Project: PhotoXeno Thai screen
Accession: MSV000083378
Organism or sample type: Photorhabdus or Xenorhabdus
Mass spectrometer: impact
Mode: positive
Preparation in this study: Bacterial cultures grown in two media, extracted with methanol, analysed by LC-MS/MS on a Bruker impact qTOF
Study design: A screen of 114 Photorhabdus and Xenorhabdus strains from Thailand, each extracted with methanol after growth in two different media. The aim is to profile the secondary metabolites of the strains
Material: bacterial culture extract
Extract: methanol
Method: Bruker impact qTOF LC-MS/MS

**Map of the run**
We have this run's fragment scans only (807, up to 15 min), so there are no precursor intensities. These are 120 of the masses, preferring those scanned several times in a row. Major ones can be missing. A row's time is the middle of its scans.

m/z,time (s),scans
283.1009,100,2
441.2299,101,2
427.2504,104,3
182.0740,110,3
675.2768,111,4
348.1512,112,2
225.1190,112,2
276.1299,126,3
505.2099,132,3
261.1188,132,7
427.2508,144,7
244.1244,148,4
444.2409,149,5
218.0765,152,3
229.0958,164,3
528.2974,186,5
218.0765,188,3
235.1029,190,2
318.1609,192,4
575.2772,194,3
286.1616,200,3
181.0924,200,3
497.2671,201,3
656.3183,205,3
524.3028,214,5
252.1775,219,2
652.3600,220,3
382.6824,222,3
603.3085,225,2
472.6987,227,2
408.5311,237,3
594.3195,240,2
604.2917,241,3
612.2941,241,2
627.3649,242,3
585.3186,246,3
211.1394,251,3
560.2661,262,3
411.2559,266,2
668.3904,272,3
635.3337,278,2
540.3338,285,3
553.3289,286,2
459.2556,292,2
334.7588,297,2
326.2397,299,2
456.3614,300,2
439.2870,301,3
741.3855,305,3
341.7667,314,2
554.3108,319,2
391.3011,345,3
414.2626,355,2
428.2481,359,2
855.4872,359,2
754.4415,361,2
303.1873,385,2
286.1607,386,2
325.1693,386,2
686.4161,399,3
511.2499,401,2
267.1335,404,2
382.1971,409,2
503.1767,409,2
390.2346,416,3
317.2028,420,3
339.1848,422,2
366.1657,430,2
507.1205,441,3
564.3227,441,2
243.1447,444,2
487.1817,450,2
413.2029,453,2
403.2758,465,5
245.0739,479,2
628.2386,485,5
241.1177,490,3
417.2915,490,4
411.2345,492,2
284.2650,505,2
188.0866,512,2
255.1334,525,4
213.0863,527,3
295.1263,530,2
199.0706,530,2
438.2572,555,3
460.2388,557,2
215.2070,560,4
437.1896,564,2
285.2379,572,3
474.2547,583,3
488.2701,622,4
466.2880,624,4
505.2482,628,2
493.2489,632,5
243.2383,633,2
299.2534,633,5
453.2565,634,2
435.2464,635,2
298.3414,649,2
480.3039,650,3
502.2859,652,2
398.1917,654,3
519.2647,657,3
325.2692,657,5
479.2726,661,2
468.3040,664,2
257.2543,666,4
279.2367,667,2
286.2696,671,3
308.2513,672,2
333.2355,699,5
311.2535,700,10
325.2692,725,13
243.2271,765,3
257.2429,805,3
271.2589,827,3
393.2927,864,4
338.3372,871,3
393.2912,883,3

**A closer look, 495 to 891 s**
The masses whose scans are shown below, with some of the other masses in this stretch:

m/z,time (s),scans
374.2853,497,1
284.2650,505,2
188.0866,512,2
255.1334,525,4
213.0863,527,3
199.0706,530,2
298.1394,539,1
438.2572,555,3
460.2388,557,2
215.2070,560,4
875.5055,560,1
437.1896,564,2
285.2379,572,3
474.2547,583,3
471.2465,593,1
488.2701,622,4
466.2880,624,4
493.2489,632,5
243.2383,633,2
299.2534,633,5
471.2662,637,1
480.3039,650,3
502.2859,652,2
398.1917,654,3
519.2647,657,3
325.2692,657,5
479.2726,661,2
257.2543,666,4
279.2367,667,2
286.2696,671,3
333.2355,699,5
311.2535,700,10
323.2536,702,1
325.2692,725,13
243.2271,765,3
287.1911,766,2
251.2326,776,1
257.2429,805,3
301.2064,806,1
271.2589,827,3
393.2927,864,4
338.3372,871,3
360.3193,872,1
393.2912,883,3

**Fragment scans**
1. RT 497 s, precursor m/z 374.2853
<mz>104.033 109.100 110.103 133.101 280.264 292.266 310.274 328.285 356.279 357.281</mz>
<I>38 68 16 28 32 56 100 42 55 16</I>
C20H40NO5+; most likely C20H39NO5 as [M+H]+. No structure assigned. Estimated probability 0.97.
Annotated peaks: m/z 104.033 C3H6NO3+; m/z 109.100 C8H13+; m/z 133.101 C10H13+; m/z 280.264 C18H34NO+ (loss of C2H6O4); m/z 310.274 C19H36NO2+ (loss of CH2O2 + H2O); m/z 328.285 C19H38NO3+ (loss of CH2O2); m/z 356.279 C20H38NO4+ (loss of H2O)

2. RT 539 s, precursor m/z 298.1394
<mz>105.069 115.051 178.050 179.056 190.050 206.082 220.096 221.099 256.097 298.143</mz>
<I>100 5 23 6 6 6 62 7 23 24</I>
Formula candidates: C18H20NO3+, score 0.22.

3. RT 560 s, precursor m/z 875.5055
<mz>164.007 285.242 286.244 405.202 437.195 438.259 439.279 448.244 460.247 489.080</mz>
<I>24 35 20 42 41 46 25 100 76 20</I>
Tentative composition C40H81N2O14P2+. A better scan would help confirm this. Estimated probability 0.68.

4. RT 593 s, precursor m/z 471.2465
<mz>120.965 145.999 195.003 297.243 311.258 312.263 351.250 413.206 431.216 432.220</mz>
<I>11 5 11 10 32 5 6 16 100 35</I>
Formula candidates: C26H35N2O6+, score 0.11.

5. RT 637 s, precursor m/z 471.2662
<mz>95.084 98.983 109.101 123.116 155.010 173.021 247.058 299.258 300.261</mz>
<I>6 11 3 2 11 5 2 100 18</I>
Lipid LPG 15:0 (C21H43O9P, [M+H]+); chains and positions are not fixed. Estimated probability 0.96.
Annotated peaks: m/z 95.084 C7H11+; m/z 98.983 H4O4P+; m/z 155.010 C3H8O5P+; m/z 299.258 C18H35O3+ (loss of C3H9O6P)

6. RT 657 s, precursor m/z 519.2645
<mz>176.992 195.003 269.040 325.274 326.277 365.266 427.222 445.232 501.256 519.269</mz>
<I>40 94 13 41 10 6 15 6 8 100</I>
C23H45NaO9P+; most likely C23H45O9P as [M+Na]+. No structure assigned. Estimated probability 0.97.
Annotated peaks: m/z 325.274 C20H37O3+ (loss of C3H8NaO6P); m/z 501.256 C23H43NaO8P+ (loss of H2O); m/z 519.269 C23H45NaO9P+ precursor

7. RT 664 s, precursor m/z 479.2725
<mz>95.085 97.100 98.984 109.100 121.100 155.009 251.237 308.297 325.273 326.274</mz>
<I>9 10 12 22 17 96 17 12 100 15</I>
Ion formula C23H44O8P+; adduct and structure open. Estimated probability 0.91.
Annotated peaks: m/z 95.085 C7H11+; m/z 97.100 C7H13+; m/z 98.984 H4O4P+; m/z 109.100 C8H13+; m/z 121.100 C9H13+; m/z 155.009 C3H8O5P+; m/z 251.237 C17H31O+; m/z 325.273 C20H37O3+ (loss of C3H7O5P)

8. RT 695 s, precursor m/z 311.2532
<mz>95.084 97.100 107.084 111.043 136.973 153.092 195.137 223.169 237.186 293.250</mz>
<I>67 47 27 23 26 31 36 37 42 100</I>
Ion formula C19H35O3+; adduct and structure open. Estimated probability 1.00.
Annotated peaks: m/z 95.084 C7H11+; m/z 97.100 C7H13+; m/z 107.084 C8H11+; m/z 111.043 C6H7O2+; m/z 153.092 C9H13O2+ (loss of C10H22O); m/z 195.137 C12H19O2+ (loss of C7H16O); m/z 223.169 C14H23O2+ (loss of C5H12O); m/z 237.186 C15H25O2+ (loss of C4H10O)

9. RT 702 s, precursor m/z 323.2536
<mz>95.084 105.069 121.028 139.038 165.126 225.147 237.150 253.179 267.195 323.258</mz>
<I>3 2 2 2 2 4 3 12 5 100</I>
C20H35O3+; most likely C20H34O3 as [M+H]+. No structure assigned. Estimated probability 0.94.
Ranked candidates for C20H34O3 [M+H]+: 6-heptyl-4-hydroxy-3-octylpyran-2-one, CCCCCCCCc1c(O)cc(CCCCCCC)oc1=O, p=13%; Photopyrone F, CC(C)CCCCCCCCc1c(O)cc(CC(C)C)oc1=O, p=5%; none of these, p=82%
Annotated peaks: m/z 95.084 C7H11+; m/z 105.069 C8H9+; m/z 121.028 C7H5O2+; m/z 139.038 C7H7O3+ (loss of C13H28); m/z 165.126 C11H17O+ (loss of C9H18O2); m/z 225.147 C13H21O3+ (loss of C7H14); m/z 253.179 C15H25O3+ (loss of C5H10); m/z 267.195 C16H27O3+ (loss of C4H8); m/z 323.258 C20H35O3+ precursor

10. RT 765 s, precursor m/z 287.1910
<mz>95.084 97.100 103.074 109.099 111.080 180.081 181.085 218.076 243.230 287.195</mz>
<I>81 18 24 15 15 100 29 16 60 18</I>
Reads as metal adduct ion. Estimated probability 0.52.

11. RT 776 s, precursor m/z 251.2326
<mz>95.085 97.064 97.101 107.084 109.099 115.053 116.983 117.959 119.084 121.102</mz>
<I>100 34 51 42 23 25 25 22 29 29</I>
Unassigned.

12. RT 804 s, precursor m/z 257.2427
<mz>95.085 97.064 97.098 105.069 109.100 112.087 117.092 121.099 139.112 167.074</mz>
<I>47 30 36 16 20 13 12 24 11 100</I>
Not annotated.

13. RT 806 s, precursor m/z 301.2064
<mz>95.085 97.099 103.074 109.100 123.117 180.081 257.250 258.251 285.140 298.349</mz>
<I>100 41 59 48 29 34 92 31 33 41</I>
Small ions: 123.117 C9H15+, 97.099 C7H13+.

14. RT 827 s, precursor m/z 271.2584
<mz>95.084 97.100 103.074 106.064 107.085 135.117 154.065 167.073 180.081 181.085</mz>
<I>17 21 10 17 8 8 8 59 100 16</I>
No confident match or formula.

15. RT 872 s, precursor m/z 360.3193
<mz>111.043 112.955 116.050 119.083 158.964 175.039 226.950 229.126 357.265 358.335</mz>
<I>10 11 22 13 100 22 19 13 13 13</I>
Ion formula C22H43NNaO+; adduct and structure open. This ion alone may not settle the call. Some main peaks are unassigned, so the spectrum may be mixed.

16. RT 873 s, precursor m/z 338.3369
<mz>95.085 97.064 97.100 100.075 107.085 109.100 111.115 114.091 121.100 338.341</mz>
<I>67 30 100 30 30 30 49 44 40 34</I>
A weak lead: FA 22:1 amide, C22H43NO, [M+H]+. Estimated probability 0.50.
Annotated peaks: m/z 95.085 C7H11+; m/z 97.064 C6H9O+; m/z 97.100 C7H13+; m/z 100.075 C5H10NO+; m/z 107.085 C8H11+; m/z 109.100 C8H13+; m/z 111.115 C8H15+; m/z 114.091 C6H12NO+; m/z 121.100 C9H13+; m/z 338.341 C22H44NO+ precursor

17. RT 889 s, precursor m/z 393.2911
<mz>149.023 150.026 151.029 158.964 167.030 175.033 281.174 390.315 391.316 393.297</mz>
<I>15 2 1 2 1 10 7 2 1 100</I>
Tentative composition C22H42NaO4+. A better scan would help confirm this.

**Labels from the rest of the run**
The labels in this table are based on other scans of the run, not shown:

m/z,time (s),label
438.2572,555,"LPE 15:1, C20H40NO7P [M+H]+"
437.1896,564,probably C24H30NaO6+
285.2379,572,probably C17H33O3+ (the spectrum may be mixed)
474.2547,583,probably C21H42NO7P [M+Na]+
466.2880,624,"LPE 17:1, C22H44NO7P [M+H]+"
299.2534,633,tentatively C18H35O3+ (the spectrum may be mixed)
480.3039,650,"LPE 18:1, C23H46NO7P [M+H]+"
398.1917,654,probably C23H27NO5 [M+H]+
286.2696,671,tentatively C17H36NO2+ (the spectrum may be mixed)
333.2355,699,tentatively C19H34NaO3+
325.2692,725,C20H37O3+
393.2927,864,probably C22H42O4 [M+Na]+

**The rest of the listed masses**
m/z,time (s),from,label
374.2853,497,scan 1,probably C20H39NO5 [M+H]+
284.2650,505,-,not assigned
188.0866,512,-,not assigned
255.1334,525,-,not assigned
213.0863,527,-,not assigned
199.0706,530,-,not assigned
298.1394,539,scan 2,not assigned
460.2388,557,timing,probably [M+Na]+ of the molecule that gives 438.2572 (LPE 15:1)
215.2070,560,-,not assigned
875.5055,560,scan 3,tentatively C40H81N2O14P2+
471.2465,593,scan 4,not assigned
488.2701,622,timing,probably [M+Na]+ of the molecule that gives 466.2880 (LPE 17:1)
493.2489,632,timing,probably [M+Na]+ of the molecule that gives 471.2662 (LPG 15:0)
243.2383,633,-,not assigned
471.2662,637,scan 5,"LPG 15:0, C21H43O9P [M+H]+"
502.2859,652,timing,probably [M+Na]+ of the molecule that gives 480.3039 (LPE 18:1)
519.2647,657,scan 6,probably C23H45O9P [M+Na]+
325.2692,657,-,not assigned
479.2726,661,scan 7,C23H44O8P+
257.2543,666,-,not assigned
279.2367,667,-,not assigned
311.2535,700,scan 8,C19H35O3+
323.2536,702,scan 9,probably C20H34O3 [M+H]+
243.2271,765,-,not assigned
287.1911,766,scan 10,probably a metal adduct ion
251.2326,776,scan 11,not assigned
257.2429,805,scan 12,not assigned
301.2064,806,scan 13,not assigned
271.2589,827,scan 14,not assigned
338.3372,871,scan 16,"tentatively FA 22:1 amide, C22H43NO [M+H]+, usually a lab contaminant"
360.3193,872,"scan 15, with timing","probably [M+Na]+ of the molecule that gives 338.3372 (tentatively FA 22:1 amide), usually a lab contaminant"
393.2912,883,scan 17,tentatively C22H42NaO4+

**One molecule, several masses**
- At 555 s, 2 masses probably come from one molecule, LPE 15:1 (C20H40NO7P): 438.2572 [M+H]+ and 460.2388 [M+Na]+.
- At 624 s, 2 masses probably come from one molecule, LPE 17:1 (C22H44NO7P): 466.2880 [M+H]+ and 488.2701 [M+Na]+.
- At 637 s, 2 masses probably come from one molecule, LPG 15:0 (C21H43O9P): 471.2662 [M+H]+ and 493.2489 [M+Na]+.
- At 650 s, 2 masses probably come from one molecule, LPE 18:1 (C23H46NO7P): 480.3039 [M+H]+ and 502.2859 [M+Na]+.
- At 871 s, 2 masses probably come from one molecule, tentatively FA 22:1 amide (C22H43NO), usually a lab contaminant: 338.3372 [M+H]+ and 360.3193 [M+Na]+.